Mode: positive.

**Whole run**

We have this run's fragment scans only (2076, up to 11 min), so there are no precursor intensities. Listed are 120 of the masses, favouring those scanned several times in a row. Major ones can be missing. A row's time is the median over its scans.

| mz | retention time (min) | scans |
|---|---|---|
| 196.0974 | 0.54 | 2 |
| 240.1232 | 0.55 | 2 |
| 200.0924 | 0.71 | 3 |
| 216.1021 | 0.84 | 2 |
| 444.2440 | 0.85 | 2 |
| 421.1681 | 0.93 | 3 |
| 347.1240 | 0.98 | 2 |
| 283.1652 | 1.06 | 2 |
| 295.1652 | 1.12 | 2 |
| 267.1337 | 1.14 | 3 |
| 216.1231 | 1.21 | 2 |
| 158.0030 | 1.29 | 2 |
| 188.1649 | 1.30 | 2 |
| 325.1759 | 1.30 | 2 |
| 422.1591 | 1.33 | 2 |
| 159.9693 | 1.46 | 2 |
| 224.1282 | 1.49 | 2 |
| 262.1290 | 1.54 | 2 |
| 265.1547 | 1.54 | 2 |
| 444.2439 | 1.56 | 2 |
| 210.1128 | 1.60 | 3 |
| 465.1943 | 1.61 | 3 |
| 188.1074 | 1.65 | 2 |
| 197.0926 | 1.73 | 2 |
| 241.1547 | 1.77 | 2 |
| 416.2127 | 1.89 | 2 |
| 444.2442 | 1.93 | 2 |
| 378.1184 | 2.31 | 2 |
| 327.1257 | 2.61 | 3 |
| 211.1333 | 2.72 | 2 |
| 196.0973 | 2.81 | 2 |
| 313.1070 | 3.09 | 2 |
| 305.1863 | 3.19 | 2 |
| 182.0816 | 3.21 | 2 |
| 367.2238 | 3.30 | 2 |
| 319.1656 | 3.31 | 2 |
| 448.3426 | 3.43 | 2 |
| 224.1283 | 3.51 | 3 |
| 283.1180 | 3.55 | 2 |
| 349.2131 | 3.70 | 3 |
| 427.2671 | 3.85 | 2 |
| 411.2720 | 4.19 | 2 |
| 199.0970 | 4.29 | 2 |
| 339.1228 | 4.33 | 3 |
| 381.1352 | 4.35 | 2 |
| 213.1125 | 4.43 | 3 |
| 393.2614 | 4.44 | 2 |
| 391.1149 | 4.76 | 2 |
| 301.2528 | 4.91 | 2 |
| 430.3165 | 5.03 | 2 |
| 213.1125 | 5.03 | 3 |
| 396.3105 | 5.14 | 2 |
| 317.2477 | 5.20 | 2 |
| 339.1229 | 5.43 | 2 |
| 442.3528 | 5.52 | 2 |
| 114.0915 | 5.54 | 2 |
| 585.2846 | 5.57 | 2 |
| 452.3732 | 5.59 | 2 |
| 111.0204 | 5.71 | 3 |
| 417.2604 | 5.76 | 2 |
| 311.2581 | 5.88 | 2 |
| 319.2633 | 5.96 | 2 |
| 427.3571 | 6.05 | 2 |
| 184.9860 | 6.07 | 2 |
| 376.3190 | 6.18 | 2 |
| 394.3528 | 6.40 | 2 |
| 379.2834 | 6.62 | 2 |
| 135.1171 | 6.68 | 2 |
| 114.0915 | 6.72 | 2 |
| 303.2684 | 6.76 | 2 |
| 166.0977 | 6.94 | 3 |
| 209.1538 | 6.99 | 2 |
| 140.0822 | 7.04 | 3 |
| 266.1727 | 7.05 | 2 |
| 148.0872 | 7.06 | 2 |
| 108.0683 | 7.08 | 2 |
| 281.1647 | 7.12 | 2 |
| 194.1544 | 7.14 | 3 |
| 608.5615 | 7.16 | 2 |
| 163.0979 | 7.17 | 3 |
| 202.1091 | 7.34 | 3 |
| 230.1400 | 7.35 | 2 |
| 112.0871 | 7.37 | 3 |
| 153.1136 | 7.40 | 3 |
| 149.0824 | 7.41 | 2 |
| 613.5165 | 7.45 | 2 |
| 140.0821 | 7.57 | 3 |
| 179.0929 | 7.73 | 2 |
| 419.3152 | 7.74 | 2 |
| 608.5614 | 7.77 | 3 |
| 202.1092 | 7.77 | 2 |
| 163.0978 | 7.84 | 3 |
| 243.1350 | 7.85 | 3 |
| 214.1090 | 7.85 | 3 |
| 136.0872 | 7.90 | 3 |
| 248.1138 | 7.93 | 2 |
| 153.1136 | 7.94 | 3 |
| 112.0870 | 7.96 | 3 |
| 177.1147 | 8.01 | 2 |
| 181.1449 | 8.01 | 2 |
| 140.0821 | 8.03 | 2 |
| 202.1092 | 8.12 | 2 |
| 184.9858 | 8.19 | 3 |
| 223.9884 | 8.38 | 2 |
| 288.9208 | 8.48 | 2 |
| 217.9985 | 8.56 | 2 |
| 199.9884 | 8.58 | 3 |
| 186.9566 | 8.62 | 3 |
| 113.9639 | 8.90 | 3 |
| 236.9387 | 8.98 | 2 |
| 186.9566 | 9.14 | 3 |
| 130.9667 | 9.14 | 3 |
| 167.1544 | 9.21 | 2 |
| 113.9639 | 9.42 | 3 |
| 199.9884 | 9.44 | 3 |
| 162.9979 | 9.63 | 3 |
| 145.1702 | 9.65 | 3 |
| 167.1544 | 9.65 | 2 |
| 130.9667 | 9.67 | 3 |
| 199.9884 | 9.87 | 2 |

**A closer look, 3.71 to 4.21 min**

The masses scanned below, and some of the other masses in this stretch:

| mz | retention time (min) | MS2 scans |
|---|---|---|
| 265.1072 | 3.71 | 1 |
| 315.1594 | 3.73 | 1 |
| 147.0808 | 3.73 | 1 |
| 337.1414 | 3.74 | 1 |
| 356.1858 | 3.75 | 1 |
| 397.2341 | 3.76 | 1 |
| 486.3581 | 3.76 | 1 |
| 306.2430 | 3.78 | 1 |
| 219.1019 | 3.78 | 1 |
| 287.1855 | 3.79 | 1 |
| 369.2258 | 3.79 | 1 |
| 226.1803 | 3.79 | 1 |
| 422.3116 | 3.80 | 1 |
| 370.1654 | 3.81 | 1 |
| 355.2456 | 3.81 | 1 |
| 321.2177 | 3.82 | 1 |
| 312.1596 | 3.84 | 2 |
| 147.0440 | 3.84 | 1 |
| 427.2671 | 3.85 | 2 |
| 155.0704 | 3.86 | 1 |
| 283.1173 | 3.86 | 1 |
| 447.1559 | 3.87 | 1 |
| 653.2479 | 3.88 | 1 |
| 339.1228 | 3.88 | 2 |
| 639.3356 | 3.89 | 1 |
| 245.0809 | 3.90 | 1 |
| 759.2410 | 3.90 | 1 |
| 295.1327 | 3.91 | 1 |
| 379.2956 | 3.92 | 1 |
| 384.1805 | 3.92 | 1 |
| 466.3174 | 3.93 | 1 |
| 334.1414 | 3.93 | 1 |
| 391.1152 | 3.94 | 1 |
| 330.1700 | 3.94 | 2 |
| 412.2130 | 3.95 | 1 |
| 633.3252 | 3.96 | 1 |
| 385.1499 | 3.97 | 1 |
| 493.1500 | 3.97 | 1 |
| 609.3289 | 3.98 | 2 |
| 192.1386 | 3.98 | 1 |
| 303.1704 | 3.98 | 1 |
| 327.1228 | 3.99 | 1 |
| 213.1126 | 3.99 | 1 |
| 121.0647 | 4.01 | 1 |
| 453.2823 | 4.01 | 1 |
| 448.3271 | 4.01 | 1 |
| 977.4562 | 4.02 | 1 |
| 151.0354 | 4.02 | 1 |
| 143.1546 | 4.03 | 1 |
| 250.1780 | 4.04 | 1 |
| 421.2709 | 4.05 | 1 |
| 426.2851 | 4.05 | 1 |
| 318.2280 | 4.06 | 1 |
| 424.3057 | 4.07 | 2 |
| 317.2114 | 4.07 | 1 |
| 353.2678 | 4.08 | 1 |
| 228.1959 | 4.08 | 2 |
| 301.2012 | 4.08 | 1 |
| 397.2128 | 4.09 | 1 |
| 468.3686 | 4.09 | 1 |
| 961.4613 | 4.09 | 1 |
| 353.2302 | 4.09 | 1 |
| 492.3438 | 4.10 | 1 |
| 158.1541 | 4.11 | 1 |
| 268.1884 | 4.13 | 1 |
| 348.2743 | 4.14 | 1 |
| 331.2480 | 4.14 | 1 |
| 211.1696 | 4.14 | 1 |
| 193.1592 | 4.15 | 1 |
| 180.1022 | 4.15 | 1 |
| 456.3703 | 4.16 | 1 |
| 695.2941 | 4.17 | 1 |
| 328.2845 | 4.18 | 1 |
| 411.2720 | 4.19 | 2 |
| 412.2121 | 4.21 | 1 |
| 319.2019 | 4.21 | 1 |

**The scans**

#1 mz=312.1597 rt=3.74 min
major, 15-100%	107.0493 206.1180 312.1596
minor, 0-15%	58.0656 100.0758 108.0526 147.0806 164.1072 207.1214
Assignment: Assigned ions: 206.1180 C12H16NO2+, 107.0493 C7H7O+. The ion is C19H22NO3+.

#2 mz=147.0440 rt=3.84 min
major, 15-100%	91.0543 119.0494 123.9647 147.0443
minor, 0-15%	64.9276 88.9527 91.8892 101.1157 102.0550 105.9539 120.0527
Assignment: Assigned ions: 119.0494 C8H7O+, 91.0543 C7H7+. The ion is C9H7O2+.

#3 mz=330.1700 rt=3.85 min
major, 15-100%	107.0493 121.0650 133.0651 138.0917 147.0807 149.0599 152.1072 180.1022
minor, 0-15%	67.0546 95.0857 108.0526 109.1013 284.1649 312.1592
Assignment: Peaks explained: 152.1072 C9H14NO+, 149.0599 C9H9O2+, 138.0917 C8H12NO+, 107.0493 C7H7O+. Ion C19H24NO4+, likely [M+H]+ of C19H23NO4; structure open.

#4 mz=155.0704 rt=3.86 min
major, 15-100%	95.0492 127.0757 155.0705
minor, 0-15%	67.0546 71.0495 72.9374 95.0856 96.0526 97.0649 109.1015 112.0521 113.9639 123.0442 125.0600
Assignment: Peaks explained: 127.0757 C7H11O2+, 95.0492 C6H7O+. The ion is C8H11O3+.

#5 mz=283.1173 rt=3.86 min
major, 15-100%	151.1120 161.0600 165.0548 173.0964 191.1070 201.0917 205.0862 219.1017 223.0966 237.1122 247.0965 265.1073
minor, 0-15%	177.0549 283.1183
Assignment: Assigned product ions: 265.1073 C14H17O5+, 219.1017 C13H15O3+. Ion C14H19O6+, likely [M+H]+ of C14H18O6; structure open.

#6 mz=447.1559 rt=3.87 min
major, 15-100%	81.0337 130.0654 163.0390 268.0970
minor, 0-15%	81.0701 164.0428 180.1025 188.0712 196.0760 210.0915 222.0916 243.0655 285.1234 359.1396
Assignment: Assigned product ions: 163.0390 C9H7O3+, 130.0654 C9H8N+, 81.0337 C5H5O+. Ion C25H23N2O6+, likely [M+H]+ of C25H22N2O6; structure open. Class: Carboxylic acids and derivatives.
Chance of each structure for C25H22N2O6 [M+H]+:
- O=C(O)C(Cc1c[nH]c2ccccc12)N(Cc1ccco1)C(=O)C=Cc1ccc(O)c(O)c1 (in silico) 22%
- something else 78%

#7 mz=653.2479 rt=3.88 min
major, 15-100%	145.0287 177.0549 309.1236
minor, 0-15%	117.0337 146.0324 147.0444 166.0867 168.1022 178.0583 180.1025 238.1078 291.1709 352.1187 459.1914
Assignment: Low-mass fragments fit 168.1022 C9H14NO2+, 166.0867 C9H12NO2+.

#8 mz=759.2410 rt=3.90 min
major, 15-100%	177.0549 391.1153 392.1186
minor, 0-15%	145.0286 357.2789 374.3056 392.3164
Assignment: Assigned product ions: 391.1153 C21H20NaO6+, 177.0549 C10H9O3+, 145.0286 C9H5O2+. The ion is C42H40NaO12+. Class: Diarylheptanoids.

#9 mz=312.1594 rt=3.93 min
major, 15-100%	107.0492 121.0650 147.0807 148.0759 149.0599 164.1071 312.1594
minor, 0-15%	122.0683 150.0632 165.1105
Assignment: Assigned product ions: 164.1071 C10H14NO+, 121.0650 C8H9O+. The ion is C19H22NO3+.

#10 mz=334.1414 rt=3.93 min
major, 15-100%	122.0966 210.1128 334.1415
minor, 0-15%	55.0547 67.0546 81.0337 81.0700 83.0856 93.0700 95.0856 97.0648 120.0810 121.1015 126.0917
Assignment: The ion is C19H21NNaO3+. This ion alone may not settle the call.

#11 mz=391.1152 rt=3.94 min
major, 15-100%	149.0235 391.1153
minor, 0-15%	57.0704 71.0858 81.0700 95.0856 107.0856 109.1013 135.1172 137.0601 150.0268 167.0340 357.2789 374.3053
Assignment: Assigned ions: 167.0340 C8H7O4+, 149.0235 C8H5O3+, 71.0858 C5H11+, 57.0704 C4H9+. Ion C21H20NaO6+, likely [M+Na]+ of C21H20O6; structure open.
Chance of each structure for C21H20O6 [M+Na]+:
- curcumin, COc1cc(C=CC(=O)CC(=O)C=Cc2ccc(O)c(OC)c2)ccc1O 18%
- something else 82%

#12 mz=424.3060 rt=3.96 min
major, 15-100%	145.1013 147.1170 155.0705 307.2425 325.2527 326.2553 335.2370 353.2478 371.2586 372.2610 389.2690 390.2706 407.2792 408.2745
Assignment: Fragment formulas: 389.2690 C24H37O4+, 371.2586 C24H35O3+. The ion is C24H42NO5+. Class: Steroids and steroid derivatives.

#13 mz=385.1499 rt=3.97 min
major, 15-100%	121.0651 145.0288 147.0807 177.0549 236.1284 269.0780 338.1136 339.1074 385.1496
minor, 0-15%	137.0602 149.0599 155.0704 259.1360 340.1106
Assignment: Precursor loses C2H6O to 339.1074. Low-mass fragments fit 155.0704 C8H11O3+, 137.0602 C8H9O2+, 121.0651 C8H9O+.

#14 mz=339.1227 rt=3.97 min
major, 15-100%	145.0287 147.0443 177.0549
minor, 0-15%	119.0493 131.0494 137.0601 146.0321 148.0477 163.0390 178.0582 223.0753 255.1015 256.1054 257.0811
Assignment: Peaks explained: 255.1015 C16H15O3+, 177.0549 C10H9O3+, 147.0443 C9H7O2+, 145.0287 C9H5O2+. Neutral formula C20H18O5 ([M+H]+); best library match Demethoxycurcumin, SMILES COc1cc(C=CC(=O)CC(=O)C=Cc2ccc(O)cc2)ccc1O. Belongs to Diarylheptanoids.

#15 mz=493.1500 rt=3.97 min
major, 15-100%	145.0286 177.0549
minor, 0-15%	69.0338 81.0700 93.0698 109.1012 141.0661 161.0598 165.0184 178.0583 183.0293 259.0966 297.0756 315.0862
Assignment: Candidate ion formulas, none certain: C20H25N6O7S+, score 0.24. Low-mass fragments fit 141.0661 C6H9N2O2+, 109.1012 C8H13+, 93.0698 C7H9+, 81.0700 C6H9+, 69.0338 C4H5O+.

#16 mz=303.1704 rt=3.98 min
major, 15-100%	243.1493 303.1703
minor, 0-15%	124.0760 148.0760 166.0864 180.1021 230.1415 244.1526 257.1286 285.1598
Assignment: Fragments: 243.1493 C15H19N2O+, 166.0864 C9H12NO2+. The ion is C17H23N2O3+. Class: Tetrapyrroles and derivatives.

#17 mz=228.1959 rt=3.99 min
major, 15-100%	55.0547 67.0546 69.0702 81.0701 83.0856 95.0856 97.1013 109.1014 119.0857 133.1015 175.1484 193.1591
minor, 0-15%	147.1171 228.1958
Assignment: The ion is C13H26NO2+. Class: Fatty Acyls.

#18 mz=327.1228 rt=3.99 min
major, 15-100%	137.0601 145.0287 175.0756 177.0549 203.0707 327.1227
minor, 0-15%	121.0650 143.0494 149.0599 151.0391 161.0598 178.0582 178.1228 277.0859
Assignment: Fragment formulas: 177.0549 C10H9O3+, 145.0287 C9H5O2+, 137.0601 C8H9O2+. The ion is C19H19O5+. Class: Cinnamic acids and derivatives.

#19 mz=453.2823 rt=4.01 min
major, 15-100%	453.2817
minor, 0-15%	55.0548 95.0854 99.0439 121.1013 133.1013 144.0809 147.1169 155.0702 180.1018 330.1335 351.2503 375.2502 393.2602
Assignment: Low-mass fragments fit 155.0702 C8H11O3+, 144.0809 C10H10N+, 121.1013 C9H13+, 99.0439 C5H7O2+, 95.0854 C7H11+.

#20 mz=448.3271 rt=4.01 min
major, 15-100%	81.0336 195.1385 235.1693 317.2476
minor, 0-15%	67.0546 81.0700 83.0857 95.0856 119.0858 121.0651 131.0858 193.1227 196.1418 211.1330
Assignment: Best ion formula, uncertain: C23H46NO7+. This ion alone may not settle the call.

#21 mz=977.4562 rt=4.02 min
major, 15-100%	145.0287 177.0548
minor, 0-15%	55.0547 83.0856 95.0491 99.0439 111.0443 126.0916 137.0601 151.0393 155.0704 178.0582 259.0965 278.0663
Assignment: Low-mass fragments fit 155.0704 C8H11O3+, 126.0916 C7H12NO+.

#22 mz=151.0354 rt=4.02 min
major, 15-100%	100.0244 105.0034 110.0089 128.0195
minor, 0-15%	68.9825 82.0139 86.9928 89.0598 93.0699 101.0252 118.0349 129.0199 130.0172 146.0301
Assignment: Likely magnesium adduct ion: MgC5H7N2O2+.

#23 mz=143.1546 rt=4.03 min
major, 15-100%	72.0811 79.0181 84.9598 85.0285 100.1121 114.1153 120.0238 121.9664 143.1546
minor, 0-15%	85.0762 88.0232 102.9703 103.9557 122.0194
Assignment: Fragment formulas: 100.1121 C6H14N+, 85.0762 C4H9N2+, 72.0811 C4H10N+. Ion C8H19N2+, likely [M+H]+ of C8H18N2; structure open. Some main peaks are unassigned, so the spectrum may be mixed.

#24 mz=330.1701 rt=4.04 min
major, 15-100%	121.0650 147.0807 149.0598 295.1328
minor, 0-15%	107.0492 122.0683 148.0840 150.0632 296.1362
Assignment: Fragments: 149.0598 C9H9O2+, 121.0650 C8H9O+. The ion is C19H24NO4+.

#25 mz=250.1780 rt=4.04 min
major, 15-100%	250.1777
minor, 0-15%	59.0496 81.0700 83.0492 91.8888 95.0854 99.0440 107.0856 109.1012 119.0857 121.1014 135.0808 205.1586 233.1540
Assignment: Tentatively 13-aminotridec-8-enoic acid, NCCCCC=CCCCCCCC(=O)O or a related isomer (C13H25NO2, [M+Na]+). Class: Fatty Acyls. This ion alone may not settle the call.

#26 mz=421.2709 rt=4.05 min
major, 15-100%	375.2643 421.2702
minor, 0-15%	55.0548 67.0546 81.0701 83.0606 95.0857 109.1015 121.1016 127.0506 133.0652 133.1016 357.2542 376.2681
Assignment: Candidate ion formulas, none certain: C23H37N2O5+, score 0.56. The first would be C23H36N2O5 as [M+H]+. Precursor loses CH2O2 + H2O to 357.2542. Low-mass fragments fit 127.0506 C5H7N2O2+, 109.1015 C8H13+, 95.0857 C7H11+, 83.0606 C4H7N2+, 81.0701 C6H9+.

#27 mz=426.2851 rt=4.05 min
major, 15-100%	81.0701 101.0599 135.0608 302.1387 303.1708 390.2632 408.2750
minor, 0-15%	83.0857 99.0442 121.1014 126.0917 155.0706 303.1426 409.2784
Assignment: Best ion formula, uncertain: C23H40NO6+.

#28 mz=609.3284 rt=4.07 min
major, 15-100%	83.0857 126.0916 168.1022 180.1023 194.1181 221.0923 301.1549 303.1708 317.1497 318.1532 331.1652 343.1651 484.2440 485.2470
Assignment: Peaks explained: 484.2440 C26H34N3O6+, 317.1497 C17H21N2O4+, 180.1023 C10H14NO2+. Ion C33H45N4O7+, likely [M+H]+ of C33H44N4O7; structure open. Class: Tetrapyrroles and derivatives.

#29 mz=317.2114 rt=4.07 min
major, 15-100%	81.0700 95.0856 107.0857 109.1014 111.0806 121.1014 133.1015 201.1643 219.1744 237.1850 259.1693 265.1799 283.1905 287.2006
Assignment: Assigned product ions: 237.1850 C15H25O2+, 219.1744 C15H23O+, 201.1643 C15H21+, 111.0806 C7H11O+, 109.1014 C8H13+, 95.0856 C7H11+. The ion is C20H29O3+.

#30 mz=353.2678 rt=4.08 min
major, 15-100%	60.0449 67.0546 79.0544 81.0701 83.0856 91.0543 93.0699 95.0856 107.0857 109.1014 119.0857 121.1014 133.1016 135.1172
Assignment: Assigned product ions: 121.1014 C9H13+, 95.0856 C7H11+, 81.0701 C6H9+. Probably MG 18:3, C21H36O4, as [M+H]+.

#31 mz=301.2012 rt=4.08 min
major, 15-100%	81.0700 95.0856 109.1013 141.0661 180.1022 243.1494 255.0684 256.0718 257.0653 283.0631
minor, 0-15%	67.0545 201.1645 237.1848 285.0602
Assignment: Peaks explained: 95.0856 C7H11+, 81.0700 C6H9+. Best ion formula, uncertain: C16H29O5+. Some main peaks are unassigned, so the spectrum may be mixed.

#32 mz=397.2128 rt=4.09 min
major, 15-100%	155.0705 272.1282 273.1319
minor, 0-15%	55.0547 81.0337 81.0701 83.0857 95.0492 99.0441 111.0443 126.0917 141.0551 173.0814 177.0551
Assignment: Candidate ion formulas, none certain: C23H29N2O4+, score 0.41. Low-mass fragments fit 155.0705 C8H11O3+, 141.0551 C7H9O3+, 126.0917 C7H12NO+, 99.0441 C5H7O2+, 81.0337 C5H5O+.

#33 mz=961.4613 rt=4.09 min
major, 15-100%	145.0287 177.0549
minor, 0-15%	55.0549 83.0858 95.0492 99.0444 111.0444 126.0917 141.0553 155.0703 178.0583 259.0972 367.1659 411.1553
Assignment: Low-mass fragments fit 155.0703 C8H11O3+, 126.0917 C7H12NO+, 95.0492 C6H7O+.

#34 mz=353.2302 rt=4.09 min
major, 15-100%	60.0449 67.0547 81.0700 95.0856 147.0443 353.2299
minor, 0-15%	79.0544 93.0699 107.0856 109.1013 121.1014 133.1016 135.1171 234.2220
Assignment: Best ion formula, uncertain: C18H34NaO5+. This scan alone may not settle the call.

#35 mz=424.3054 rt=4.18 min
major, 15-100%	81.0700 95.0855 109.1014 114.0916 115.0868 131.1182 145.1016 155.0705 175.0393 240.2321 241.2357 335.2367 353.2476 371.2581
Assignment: The ion is C24H42NO5+. This scan alone may not settle the call.

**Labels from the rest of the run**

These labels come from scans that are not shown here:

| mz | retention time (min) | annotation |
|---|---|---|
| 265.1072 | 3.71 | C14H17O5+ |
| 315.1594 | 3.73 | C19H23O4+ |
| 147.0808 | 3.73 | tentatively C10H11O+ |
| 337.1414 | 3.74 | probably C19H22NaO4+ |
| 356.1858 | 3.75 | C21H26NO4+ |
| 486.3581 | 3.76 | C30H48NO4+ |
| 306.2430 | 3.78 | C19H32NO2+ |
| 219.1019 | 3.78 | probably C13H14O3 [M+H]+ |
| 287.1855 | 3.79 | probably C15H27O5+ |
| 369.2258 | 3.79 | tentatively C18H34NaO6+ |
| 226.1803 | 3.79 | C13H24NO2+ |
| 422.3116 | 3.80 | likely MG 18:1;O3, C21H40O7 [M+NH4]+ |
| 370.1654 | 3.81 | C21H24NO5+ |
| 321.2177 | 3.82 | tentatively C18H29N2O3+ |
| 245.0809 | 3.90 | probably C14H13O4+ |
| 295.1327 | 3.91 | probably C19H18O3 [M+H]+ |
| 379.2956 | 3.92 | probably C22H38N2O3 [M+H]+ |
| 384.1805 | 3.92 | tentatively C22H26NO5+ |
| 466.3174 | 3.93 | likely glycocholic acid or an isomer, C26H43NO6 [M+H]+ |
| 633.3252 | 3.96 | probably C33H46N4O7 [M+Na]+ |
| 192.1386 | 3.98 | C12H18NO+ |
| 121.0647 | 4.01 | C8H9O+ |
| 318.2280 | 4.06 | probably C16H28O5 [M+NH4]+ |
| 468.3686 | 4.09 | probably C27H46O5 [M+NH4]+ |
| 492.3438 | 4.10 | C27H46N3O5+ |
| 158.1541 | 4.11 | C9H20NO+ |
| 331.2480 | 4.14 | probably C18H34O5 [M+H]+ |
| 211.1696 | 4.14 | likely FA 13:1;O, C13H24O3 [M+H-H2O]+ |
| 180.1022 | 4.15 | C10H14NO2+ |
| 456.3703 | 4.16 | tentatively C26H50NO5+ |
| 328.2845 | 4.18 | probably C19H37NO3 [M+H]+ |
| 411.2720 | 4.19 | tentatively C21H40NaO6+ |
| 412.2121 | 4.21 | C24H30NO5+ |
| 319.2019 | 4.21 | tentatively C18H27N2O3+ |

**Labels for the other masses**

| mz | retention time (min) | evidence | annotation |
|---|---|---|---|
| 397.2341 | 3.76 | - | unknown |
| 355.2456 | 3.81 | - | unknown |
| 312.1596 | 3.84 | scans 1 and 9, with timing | probably [M+NH4]+ of the molecule that gives 295.1327 (C19H18O3) |
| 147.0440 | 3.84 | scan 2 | C9H7O2+ |
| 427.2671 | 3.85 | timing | probably [M+Na]+ of the molecule that gives 422.3116 (likely MG 18:1;O3) |
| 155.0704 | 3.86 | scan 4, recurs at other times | C8H11O3+ (perhaps background, or a peak's tail) |
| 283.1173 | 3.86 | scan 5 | probably C14H18O6 [M+H]+ |
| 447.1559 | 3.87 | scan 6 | probably C25H22N2O6 [M+H]+ |
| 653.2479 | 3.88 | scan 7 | unknown |
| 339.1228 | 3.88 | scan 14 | putatively Demethoxycurcumin, C20H18O5 [M+H]+ |
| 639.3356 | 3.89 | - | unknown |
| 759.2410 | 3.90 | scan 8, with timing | probably [2M+Na]+ of the molecule that gives 391.1152 (C21H20O6) |
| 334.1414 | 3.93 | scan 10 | probably C19H21NNaO3+ |
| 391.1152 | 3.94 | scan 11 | probably C21H20O6 [M+Na]+ |
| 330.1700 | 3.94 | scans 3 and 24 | probably C19H23NO4 [M+H]+ |
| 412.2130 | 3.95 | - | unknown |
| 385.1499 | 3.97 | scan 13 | unknown |
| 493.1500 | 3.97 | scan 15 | unknown |
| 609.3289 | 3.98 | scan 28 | probably C33H44N4O7 [M+H]+ |
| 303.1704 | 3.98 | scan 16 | C17H23N2O3+ |
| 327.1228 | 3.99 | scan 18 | C19H19O5+ |
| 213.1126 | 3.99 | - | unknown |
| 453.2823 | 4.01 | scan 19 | unknown |
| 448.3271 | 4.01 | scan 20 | tentatively C23H46NO7+ |
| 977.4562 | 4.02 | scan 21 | unknown |
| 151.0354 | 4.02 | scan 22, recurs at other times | probably a magnesium adduct ion (perhaps background, or a peak's tail) |
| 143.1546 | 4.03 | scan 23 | probably C8H18N2 [M+H]+ (the spectrum may be mixed) |
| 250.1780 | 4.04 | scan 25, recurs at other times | tentatively 13-aminotridec-8-enoic acid or an isomer, C13H25NO2 [M+Na]+ (perhaps background, or a peak's tail) |
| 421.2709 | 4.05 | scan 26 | unknown |
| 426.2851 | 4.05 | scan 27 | tentatively C23H40NO6+ |
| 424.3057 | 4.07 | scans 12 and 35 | C24H42NO5+ |
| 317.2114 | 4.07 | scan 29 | C20H29O3+ |
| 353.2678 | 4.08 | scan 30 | likely MG 18:3, C21H36O4 [M+H]+ |
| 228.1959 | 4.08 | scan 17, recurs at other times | C13H26NO2+ (perhaps background, or a peak's tail) |
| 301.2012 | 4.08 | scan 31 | tentatively C16H29O5+ (the spectrum may be mixed) |
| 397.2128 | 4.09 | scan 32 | unknown |
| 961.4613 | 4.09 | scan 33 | unknown |
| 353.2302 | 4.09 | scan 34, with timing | probably [M+Na]+ of the molecule that gives 331.2480 (C18H34O5) |
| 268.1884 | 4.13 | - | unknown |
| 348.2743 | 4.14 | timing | probably [M+NH4]+ of the molecule that gives 331.2480 (C18H34O5) |
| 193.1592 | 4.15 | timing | probably [M+H-2H2O]+ of the molecule that gives 211.1696 (likely FA 13:1;O) |
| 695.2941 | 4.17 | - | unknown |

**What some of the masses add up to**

- At 3.80 min, 2 masses probably come from one molecule, likely MG 18:1;O3 (C21H40O7): 422.3116 [M+NH4]+ and 427.2671 [M+Na]+.
- At 3.91 min, 2 masses probably come from one molecule, C19H18O3: 295.1327 [M+H]+ and 312.1596 [M+NH4]+.
- At 3.94 min, 2 masses probably come from one molecule, C21H20O6: 391.1152 [M+Na]+ and 759.2410 [2M+Na]+.
- At 4.14 min, 3 masses probably come from one molecule, C18H34O5: 331.2480 [M+H]+, 353.2302 [M+Na]+ and 348.2743 [M+NH4]+.
- At 4.14 min, 2 masses probably come from one molecule, likely FA 13:1;O (C13H24O3): 211.1696 [M+H-H2O]+ and 193.1592 [M+H-2H2O]+.